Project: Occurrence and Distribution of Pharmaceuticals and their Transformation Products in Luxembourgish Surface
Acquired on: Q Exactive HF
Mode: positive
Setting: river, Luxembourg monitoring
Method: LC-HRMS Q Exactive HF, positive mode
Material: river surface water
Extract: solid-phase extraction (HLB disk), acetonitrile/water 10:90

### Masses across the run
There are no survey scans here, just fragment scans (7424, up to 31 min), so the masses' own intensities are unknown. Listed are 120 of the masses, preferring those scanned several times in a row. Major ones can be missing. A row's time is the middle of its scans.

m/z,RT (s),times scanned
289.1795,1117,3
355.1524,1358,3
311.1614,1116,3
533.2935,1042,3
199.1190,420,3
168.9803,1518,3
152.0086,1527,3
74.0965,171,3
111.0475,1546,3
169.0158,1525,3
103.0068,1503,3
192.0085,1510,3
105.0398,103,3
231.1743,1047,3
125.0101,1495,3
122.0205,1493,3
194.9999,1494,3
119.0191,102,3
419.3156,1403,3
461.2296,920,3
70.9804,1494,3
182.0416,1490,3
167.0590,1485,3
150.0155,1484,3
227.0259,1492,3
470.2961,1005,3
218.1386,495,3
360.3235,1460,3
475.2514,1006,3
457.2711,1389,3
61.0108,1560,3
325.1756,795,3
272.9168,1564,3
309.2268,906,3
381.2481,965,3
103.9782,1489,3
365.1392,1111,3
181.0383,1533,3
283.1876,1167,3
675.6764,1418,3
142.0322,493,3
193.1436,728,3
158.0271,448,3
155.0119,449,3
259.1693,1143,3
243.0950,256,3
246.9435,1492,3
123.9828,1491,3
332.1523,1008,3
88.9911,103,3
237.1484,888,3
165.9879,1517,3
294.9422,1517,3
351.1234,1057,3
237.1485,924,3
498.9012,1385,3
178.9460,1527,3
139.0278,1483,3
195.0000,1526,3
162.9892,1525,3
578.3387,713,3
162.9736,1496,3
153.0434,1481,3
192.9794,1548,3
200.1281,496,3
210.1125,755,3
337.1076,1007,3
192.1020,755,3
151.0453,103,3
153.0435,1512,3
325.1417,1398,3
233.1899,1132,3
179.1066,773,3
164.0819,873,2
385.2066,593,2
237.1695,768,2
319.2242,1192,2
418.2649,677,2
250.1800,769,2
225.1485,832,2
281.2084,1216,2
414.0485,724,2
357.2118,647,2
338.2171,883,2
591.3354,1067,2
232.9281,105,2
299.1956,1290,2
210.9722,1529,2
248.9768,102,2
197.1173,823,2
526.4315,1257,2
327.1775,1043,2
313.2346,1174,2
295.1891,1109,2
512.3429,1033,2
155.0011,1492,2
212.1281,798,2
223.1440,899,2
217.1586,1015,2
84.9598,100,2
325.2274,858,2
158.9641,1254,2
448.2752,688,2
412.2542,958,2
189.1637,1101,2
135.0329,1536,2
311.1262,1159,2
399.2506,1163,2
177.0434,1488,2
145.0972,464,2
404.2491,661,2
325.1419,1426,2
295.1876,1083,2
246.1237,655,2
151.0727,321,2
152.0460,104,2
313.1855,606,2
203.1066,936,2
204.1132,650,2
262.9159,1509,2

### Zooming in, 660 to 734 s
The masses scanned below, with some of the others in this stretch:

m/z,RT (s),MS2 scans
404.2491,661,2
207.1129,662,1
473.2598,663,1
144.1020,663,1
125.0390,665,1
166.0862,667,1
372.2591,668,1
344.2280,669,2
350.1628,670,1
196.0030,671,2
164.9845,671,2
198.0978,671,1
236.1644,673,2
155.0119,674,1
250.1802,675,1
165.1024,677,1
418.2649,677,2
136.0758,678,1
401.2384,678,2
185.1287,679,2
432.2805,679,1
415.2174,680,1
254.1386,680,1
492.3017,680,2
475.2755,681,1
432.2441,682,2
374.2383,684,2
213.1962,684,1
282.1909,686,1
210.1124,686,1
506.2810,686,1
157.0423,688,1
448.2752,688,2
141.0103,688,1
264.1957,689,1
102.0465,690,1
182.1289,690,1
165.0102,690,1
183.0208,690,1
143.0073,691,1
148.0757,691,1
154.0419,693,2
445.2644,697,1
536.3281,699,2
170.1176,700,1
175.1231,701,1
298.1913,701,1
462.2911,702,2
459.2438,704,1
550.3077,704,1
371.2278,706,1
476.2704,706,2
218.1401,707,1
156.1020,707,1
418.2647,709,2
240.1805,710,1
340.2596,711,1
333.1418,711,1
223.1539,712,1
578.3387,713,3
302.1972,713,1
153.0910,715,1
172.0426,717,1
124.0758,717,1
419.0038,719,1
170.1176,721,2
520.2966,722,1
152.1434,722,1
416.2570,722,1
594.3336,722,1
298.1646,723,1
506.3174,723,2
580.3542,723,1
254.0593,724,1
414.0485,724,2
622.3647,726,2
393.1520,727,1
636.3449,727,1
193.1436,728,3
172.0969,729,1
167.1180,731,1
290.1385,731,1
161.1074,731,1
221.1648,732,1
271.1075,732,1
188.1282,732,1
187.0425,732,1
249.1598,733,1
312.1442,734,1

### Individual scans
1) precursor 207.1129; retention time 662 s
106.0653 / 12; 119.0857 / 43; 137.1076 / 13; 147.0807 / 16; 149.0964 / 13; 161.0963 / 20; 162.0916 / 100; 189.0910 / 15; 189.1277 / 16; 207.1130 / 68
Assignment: Precursor loses CH3NO to 162.0916. [M+H]+ of C11H14N2O2; best candidate, uncertain: Phenylethylmalonamide, CCC(C(N)=O)(C(N)=O)c1ccccc1.
Candidates for C11H14N2O2 [M+H]+, with the chance of each:
Phenylethylmalonamide, CCC(C(N)=O)(C(N)=O)c1ccccc1, p=58%
not listed, p=42%

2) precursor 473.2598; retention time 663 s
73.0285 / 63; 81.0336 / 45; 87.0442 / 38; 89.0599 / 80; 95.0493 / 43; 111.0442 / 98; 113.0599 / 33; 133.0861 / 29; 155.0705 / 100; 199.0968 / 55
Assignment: Ion formula probably C20H41O12+. Class: Organooxygen compounds.

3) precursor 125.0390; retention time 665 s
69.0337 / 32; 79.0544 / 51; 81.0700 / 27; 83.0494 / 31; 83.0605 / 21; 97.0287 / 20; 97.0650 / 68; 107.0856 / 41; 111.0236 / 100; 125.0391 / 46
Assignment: No confident match or formula.

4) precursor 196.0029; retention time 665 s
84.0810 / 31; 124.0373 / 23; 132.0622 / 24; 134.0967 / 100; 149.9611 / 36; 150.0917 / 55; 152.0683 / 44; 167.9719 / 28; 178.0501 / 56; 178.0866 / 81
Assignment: Likely iron adduct ion: FeC4H12O5+. This scan alone may not settle the call.

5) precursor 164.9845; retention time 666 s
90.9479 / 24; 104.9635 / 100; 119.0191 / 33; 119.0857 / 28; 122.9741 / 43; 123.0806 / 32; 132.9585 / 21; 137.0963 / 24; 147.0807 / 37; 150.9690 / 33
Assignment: Likely iron adduct ion: FeC3H9O4+. This scan alone may not settle the call.

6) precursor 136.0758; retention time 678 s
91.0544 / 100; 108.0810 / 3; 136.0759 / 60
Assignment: Composition C8H10NO+; not identified further. Class: Benzene and substituted derivatives.

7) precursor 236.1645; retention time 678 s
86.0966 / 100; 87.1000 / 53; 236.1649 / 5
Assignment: Ion C14H22NO2+, likely [M+H]+ of C14H21NO2; structure open.
Candidates for C14H21NO2 [M+H]+, with the chance of each:
3-(diethylamino)-1-(4-methoxyphenyl)propan-1-one, CCN(CC)CCC(=O)c1ccc(OC)cc1, p=17%
not listed, p=83%

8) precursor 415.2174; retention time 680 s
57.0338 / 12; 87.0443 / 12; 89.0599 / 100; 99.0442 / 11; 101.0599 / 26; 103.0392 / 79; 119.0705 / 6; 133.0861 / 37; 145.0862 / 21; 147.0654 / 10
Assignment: Peaks explained: 133.0861 C6H13O3+, 103.0392 C4H7O3+, 101.0599 C5H9O2+, 89.0599 C4H9O2+. Ion C17H35O11+, likely [M+H]+ of C17H34O11; structure open. Class: Glycerolipids.

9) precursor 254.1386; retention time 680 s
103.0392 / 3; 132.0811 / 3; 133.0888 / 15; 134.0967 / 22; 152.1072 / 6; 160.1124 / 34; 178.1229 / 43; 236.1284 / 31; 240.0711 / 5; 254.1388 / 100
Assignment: Peaks explained: 178.1229 C11H16NO+, 160.1124 C11H14N+. Ion C13H20NO4+, likely [M+H]+ of C13H19NO4; structure open. Class: Benzene and substituted derivatives.
Candidates for C13H19NO4 [M+H]+, with the chance of each:
Cc1cccc(N(CCO)CCOCC(=O)O)c1 (in silico), p=12%
not listed, p=88%

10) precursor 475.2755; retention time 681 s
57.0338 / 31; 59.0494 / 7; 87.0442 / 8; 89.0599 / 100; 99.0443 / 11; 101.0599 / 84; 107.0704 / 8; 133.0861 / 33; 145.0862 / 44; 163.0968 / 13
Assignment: Composition C20H43O12+; not identified further.

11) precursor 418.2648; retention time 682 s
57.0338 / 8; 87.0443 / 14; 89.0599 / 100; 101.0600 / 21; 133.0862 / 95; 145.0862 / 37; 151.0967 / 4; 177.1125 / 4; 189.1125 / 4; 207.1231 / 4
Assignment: Ion C17H40NO10+, likely [M+NH4]+ of C17H36O10; structure open. Class: Glycerolipids.
Candidates for C17H36O10 [M+NH4]+, with the chance of each:
OCCOCCOCCOCCOCC(O)COCCOCCOCCO (in silico), p=14%
not listed, p=86%

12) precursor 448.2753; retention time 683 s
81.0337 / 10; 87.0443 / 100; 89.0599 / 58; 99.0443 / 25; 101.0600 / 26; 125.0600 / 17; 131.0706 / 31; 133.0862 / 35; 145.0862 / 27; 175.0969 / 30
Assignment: Fragments: 89.0599 C4H9O2+, 87.0443 C4H7O2+. Ion C18H42NO11+, likely [M+NH4]+ of C18H38O11; structure open.

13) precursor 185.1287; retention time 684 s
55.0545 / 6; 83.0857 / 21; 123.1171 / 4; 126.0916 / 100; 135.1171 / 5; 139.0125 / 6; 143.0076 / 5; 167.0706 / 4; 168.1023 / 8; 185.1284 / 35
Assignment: Peaks explained: 168.1023 C9H14NO2+, 126.0916 C7H12NO+, 83.0857 C6H11+, 55.0545 C4H7+. Ion C9H17N2O2+, likely [M+H]+ of C9H16N2O2; structure open.

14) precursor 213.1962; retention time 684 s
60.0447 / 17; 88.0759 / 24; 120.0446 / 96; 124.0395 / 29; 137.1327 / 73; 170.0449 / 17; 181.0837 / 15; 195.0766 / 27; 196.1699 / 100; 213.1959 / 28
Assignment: Composition C12H25N2O+; not identified further.

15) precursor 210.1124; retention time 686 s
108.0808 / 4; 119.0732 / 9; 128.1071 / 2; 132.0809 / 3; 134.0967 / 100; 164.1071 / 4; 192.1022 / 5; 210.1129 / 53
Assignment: Ion C11H16NO3+, likely [M+H]+ of C11H15NO3; structure open.
Candidates for C11H15NO3 [M+H]+, with the chance of each:
CCc1ccc(CCOC(=O)CO)nc1 (in silico), p=11%
not listed, p=89%

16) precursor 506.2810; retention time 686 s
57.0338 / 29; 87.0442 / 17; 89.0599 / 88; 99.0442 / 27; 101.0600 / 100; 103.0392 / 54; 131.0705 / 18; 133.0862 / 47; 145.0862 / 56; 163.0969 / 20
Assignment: Fragments with one fitting formula: 145.0862 C7H13O3+, 133.0862 C6H13O3+, 103.0392 C4H7O3+, 101.0600 C5H9O2+, 89.0599 C4H9O2+. Formula candidates: C20H44NO13+, score 0.28; C24H46NO6P2+, score 0.09.

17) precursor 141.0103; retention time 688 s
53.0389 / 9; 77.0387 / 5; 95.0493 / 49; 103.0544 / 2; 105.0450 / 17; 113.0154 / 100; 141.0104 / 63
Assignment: Ion C7H6ClO+, likely [M+H]+ of C7H5ClO; structure open. Class: Benzene and substituted derivatives.
Candidates for C7H5ClO [M+H]+, with the chance of each:
4-Chlorobenzaldehyde, O=Cc1ccc(Cl)cc1, p=24%
2-Chlorobenzaldehyde, O=Cc1ccccc1Cl, p=13%
3-chlorobenzaldehyde, O=Cc1cccc(Cl)c1, p=10%
not listed, p=53%

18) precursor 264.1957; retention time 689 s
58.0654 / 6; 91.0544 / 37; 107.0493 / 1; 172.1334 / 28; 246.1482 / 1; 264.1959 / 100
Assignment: Assigned product ions: 172.1334 C9H18NO2+, 91.0544 C7H7+. Ion C16H26NO2+, likely [M]+ of C16H26NO2; structure open.
Candidates, with the chance of each:
COC(=O)CCCCC[N+](C)(C)Cc1ccccc1 as [M]+ (in silico), p=21%
methyl 6-[benzyl(ethyl)amino]hexanoate, CCN(CCCCCC(=O)OC)Cc1ccccc1 as [M+H]+, p=9%
not listed, p=70%

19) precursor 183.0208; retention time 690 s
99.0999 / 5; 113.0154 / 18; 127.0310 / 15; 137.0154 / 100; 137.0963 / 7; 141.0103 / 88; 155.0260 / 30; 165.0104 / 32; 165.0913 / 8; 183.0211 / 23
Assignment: Fragment formulas: 165.0104 C9H6ClO+, 155.0260 C8H8ClO+, 141.0103 C7H6ClO+, 137.0154 C8H6Cl+, 127.0310 C7H8Cl+, 113.0154 C6H6Cl+. Ion C9H8ClO2+, likely [M+H]+ of C9H7ClO2; structure open.

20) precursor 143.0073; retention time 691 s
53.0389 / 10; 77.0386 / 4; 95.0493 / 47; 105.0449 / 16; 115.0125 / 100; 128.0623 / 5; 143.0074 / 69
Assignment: Precursor loses CO to 115.0125. Ion formula probably C7H6ClO+. What was isolated is the M+2 isotope of that ion.

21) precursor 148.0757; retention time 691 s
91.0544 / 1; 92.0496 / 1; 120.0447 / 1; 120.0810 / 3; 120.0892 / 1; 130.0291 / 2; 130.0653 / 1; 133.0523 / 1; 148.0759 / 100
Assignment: Fragment formulas: 130.0653 C9H8N+, 120.0810 C8H10N+, 120.0447 C7H6NO+, 92.0496 C6H6N+, 91.0544 C7H7+. Ion C9H10NO+, likely [M+H]+ of C9H9NO; structure open.

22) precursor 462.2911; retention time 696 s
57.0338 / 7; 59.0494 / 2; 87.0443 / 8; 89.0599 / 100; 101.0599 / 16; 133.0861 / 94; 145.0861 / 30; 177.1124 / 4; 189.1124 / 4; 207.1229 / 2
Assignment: Ion C19H44NO11+, likely [M+NH4]+ of C19H40O11; structure open. Class: Glycerolipids.
Candidates for C19H40O11 [M+NH4]+, with the chance of each:
OCCOCCOCCOCCOCC(O)COCCOCCOCCOCCO (in silico), p=6%
OCCOCCOCCOCCOCCOCC(O)COCCOCCOCCO (in silico), p=5%
not listed, p=89%

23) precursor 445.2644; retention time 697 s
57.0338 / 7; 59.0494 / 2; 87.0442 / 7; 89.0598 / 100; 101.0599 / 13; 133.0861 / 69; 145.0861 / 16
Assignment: Comes out with scan 22, and the two masses fit one molecule, C19H40O11, as [M+NH4]+ there and [M+H]+ here. So this ion is probably C19H41O11+.

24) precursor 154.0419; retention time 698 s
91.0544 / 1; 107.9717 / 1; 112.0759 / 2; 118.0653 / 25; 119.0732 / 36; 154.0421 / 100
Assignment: Assigned ions: 118.0653 C8H8N+, 91.0544 C7H7+. Composition C8H9ClN+; not identified further.
Candidates for C8H8ClN [M+H]+, with the chance of each:
5-chloro-2,3-dihydro-1H-indole, Clc1ccc2c(c1)CCN2, p=12%
4-chloro-2,3-dihydro-1H-indole, Clc1cccc2c1CCN2, p=8%
7-chloro-2,3-dihydro-1H-indole, Clc1cccc2c1NCC2, p=7%
6-chloro-2,3-dihydro-1H-indole, Clc1ccc2c(c1)NCC2, p=3%
not listed, p=70%

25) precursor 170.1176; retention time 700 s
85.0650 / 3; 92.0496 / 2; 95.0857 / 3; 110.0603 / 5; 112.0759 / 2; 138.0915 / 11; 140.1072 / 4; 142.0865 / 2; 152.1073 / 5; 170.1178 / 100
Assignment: Composition C9H16NO2+; not identified further. This ion alone may not settle the call.

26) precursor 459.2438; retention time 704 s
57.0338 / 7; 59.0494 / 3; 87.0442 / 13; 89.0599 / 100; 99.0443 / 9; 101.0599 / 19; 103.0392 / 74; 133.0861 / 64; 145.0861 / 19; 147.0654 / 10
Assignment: Composition C19H39O12+; not identified further. This ion alone may not settle the call.

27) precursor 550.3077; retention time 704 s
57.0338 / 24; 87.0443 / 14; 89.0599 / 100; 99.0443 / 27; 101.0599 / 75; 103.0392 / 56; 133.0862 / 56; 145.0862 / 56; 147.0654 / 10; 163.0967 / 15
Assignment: Fragments with one fitting formula: 145.0862 C7H13O3+, 133.0862 C6H13O3+, 103.0392 C4H7O3+, 101.0599 C5H9O2+, 89.0599 C4H9O2+. Formula candidates: C22H48NO14+, score 0.25.

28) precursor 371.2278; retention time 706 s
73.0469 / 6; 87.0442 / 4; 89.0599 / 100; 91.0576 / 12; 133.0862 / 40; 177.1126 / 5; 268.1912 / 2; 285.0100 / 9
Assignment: Assigned product ions: 177.1126 C8H17O4+, 133.0862 C6H13O3+, 89.0599 C4H9O2+. [M+H]+ of C16H34O9; best candidate, uncertain: Octaethylene glycol, OCCOCCOCCOCCOCCOCCOCCOCCO. Class: Organooxygen compounds.
Candidates for C16H34O9 [M+H]+, with the chance of each:
Octaethylene glycol, OCCOCCOCCOCCOCCOCCOCCOCCO, p=64%
not listed, p=36%

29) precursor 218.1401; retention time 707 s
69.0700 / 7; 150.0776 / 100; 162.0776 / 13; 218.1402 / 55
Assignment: Assigned product ions: 162.0776 C7H8N5+, 150.0776 C6H8N5+, 69.0700 C5H9+. Ion C11H16N5+, likely [M+H]+ of C11H15N5; structure open.
Candidates for C11H15N5 [M+H]+, with the chance of each:
9-methyl-N-(3-methylbut-2-enyl)purin-6-amine, CC(C)=CCNc1ncnc2c1ncn2C, p=38%
CC(C)=CCNc1ncnc2c1cnn2C, p=17%
N-methyl-N-(3-methylbut-2-enyl)-7H-purin-6-amine, CC(C)=CCN(C)c1ncnc2nc[nH]c12, p=4%
7-methyl-N-(3-methylbut-2-enyl)purin-6-amine, CC(C)=CCNc1ncnc2ncn(C)c12, p=3%
not listed, p=38%

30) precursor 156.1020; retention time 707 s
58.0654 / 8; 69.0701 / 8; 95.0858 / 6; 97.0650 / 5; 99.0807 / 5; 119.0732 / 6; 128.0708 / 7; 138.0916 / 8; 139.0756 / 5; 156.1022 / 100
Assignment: Fragments: 138.0916 C8H12NO+, 69.0701 C5H9+. Composition C8H14NO2+; not identified further.

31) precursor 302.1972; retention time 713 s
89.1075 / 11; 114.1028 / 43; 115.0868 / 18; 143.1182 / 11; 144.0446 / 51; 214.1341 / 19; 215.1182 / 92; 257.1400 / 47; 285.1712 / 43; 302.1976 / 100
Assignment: Precursor loses NH3 to 285.1712, C2H7N to 257.1400. Fragments with one fitting formula: 143.1182 C7H15N2O+, 115.0868 C5H11N2O+, 114.1028 C5H12N3+, 89.1075 C4H13N2+. Formula candidates: C16H24N5O+, score 0.69. If right, neutral C16H23N5O, [M+H]+.

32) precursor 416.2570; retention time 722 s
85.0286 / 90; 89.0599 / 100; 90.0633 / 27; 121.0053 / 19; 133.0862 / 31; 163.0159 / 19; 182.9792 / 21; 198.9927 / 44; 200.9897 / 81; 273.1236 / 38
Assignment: Ion formula probably C18H39O10+. What was isolated is the M+1 isotope of that ion.

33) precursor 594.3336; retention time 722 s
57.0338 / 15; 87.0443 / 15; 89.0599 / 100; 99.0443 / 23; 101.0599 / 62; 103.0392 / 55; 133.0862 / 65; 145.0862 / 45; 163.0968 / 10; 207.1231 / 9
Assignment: Ion formula probably C24H52NO15+. This spectrum alone may not be enough to confirm it.
Candidates for C24H48O15 [M+NH4]+, with the chance of each:
OCCOCCOCCOCCOCCOCCOCCOCCOCCOC1OC(CO)C(O)C(O)C1O (in silico), p=13%
not listed, p=87%

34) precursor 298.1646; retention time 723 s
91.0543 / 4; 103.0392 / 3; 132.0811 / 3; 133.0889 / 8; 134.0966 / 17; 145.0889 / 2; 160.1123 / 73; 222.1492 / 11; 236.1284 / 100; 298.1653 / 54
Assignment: Ion formula probably C15H24NO5+.

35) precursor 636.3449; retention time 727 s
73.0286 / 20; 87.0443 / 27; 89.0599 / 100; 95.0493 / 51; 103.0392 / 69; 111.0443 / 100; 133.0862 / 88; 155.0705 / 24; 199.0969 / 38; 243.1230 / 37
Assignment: Ion C26H54NO16+, likely [M+NH4]+ of C26H50O16; structure open.

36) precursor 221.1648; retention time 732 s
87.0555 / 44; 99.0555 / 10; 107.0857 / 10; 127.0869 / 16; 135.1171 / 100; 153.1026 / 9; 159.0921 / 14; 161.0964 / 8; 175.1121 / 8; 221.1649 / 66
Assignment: Ion C13H21N2O+, likely [M+H]+ of C13H20N2O; structure open.

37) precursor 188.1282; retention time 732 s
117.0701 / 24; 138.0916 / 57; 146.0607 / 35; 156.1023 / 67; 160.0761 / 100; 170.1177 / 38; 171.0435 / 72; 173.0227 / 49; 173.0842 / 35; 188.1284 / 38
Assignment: Precursor loses H2O to 170.1177, CH4O to 156.1023. Ion C9H18NO3+, likely [M+H]+ of C9H17NO3; structure open.

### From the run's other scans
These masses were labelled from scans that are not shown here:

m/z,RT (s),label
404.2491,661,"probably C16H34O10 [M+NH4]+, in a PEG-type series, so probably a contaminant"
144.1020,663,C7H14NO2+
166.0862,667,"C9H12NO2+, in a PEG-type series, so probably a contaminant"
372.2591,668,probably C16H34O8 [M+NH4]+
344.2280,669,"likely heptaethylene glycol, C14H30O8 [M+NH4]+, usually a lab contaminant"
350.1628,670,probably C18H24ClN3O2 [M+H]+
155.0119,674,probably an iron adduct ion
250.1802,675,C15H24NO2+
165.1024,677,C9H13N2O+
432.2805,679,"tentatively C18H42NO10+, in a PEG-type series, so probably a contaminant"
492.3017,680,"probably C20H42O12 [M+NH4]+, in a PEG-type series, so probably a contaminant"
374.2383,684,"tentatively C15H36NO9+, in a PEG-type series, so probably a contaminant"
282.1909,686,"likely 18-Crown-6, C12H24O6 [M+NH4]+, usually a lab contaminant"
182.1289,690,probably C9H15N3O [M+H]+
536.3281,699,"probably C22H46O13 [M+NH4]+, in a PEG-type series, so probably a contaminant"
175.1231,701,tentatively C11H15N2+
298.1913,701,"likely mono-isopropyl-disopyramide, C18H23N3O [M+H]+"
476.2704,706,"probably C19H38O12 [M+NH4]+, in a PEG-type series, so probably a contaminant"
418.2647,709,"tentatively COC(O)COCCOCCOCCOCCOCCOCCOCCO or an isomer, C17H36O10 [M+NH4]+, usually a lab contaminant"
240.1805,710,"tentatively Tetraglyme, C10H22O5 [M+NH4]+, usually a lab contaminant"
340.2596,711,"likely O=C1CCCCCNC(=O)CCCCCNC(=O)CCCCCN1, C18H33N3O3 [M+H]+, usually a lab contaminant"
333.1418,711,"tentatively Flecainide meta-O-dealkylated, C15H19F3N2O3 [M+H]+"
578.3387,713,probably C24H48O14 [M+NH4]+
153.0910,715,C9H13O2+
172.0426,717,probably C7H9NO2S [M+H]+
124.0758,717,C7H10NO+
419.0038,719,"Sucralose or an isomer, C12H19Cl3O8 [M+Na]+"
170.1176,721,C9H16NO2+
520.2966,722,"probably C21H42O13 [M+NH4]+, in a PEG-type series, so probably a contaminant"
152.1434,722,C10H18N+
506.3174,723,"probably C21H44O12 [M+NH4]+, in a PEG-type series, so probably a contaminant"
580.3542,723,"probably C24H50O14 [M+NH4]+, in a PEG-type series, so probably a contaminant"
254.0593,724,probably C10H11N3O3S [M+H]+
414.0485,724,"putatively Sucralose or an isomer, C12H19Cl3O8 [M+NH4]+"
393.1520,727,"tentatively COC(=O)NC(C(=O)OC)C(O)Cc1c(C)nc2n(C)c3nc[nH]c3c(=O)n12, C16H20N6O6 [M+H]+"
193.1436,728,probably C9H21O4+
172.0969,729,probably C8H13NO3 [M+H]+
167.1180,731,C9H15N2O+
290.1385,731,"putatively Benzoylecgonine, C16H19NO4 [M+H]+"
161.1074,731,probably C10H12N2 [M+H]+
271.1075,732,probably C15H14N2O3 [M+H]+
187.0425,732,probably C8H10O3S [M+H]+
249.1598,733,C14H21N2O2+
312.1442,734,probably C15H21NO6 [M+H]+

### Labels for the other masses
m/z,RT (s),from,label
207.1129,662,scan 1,"tentatively Phenylethylmalonamide, C11H14N2O2 [M+H]+"
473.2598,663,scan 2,tentatively C20H41O12+
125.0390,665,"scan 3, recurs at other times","unlabelled (perhaps background, or a peak's tail)"
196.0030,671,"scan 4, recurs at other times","probably an iron adduct ion (perhaps background, or a peak's tail)"
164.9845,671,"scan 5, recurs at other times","probably an iron adduct ion (perhaps background, or a peak's tail)"
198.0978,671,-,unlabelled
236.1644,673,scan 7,probably C14H21NO2 [M+H]+
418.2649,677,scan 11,"probably C17H36O10 [M+NH4]+, in a PEG-type series, so probably a contaminant"
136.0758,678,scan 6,C8H10NO+
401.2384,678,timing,"probably [M+H]+ of the molecule that gives 418.2649 (C17H36O10), in a PEG-type series, so probably a contaminant"
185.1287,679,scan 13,probably C9H16N2O2 [M+H]+
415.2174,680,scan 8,probably C17H34O11 [M+H]+
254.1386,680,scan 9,"probably C13H19NO4 [M+H]+, in a PEG-type series, so probably a contaminant"
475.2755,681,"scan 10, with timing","probably [M+H]+ of the molecule that gives 492.3017 (C20H42O12), in a PEG-type series, so probably a contaminant"
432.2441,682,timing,probably [M+NH4]+ of the molecule that gives 415.2174 (C17H34O11)
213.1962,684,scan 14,C12H25N2O+
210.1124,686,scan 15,"probably C11H15NO3 [M+H]+, in a PEG-type series, so probably a contaminant"
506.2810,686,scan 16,unlabelled
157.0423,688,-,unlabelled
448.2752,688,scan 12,"probably C18H38O11 [M+NH4]+, in a PEG-type series, so probably a contaminant"
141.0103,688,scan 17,probably C7H5ClO [M+H]+
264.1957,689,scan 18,probably C16H26NO2 [M]+
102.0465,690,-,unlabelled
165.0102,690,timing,probably [M+H-H2O]+ of the molecule that gives 183.0208 (C9H7ClO2)
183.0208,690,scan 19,probably C9H7ClO2 [M+H]+
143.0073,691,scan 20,perhaps an isotope peak of C7H6ClO+
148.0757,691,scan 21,probably C9H9NO [M+H]+
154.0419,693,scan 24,C8H9ClN+
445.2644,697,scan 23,probably C19H40O11 [M+H]+
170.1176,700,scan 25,probably C9H16NO2+
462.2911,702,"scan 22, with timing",probably [M+NH4]+ of the molecule that gives 445.2644 (C19H40O11)
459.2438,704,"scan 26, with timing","probably [M+H]+ of the molecule that gives 476.2704 (C19H38O12), in a PEG-type series, so probably a contaminant"
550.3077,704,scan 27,unlabelled
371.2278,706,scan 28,"tentatively Octaethylene glycol, C16H34O9 [M+H]+, usually a lab contaminant"
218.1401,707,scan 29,probably C11H15N5 [M+H]+
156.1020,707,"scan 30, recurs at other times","C8H14NO2+ (perhaps background, or a peak's tail)"
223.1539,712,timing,"probably [M+H]+ of the molecule that gives 240.1805 (tentatively Tetraglyme), usually a lab contaminant"
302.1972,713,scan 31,unlabelled
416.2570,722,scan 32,perhaps an isotope peak of C18H39O10+
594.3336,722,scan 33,tentatively C24H52NO15+
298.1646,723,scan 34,"tentatively C15H24NO5+, in a PEG-type series, so probably a contaminant"
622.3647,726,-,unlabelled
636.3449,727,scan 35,probably C26H50O16 [M+NH4]+
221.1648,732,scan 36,probably C13H20N2O [M+H]+
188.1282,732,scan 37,probably C9H17NO3 [M+H]+

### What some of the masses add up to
- At 677 s, 2 masses probably come from one molecule, C17H36O10, in a PEG-type series, so probably a contaminant: 418.2649 [M+NH4]+ and 401.2384 [M+H]+.
- At 680 s, 2 masses probably come from one molecule, C17H34O11: 415.2174 [M+H]+ and 432.2441 [M+NH4]+.
- At 680 s, 2 masses probably come from one molecule, C20H42O12, in a PEG-type series, so probably a contaminant: 492.3017 [M+NH4]+ and 475.2755 [M+H]+.
- At 690 s, 2 masses probably come from one molecule, C9H7ClO2: 183.0208 [M+H]+ and 165.0102 [M+H-H2O]+.
- At 697 s, 2 masses probably come from one molecule, C19H40O11: 445.2644 [M+H]+ and 462.2911 [M+NH4]+.
- At 706 s, 2 masses probably come from one molecule, C19H38O12, in a PEG-type series, so probably a contaminant: 476.2704 [M+NH4]+ and 459.2438 [M+H]+.
- At 710 s, 2 masses probably come from one molecule, tentatively Tetraglyme (C10H22O5), usually a lab contaminant: 240.1805 [M+NH4]+ and 223.1539 [M+H]+.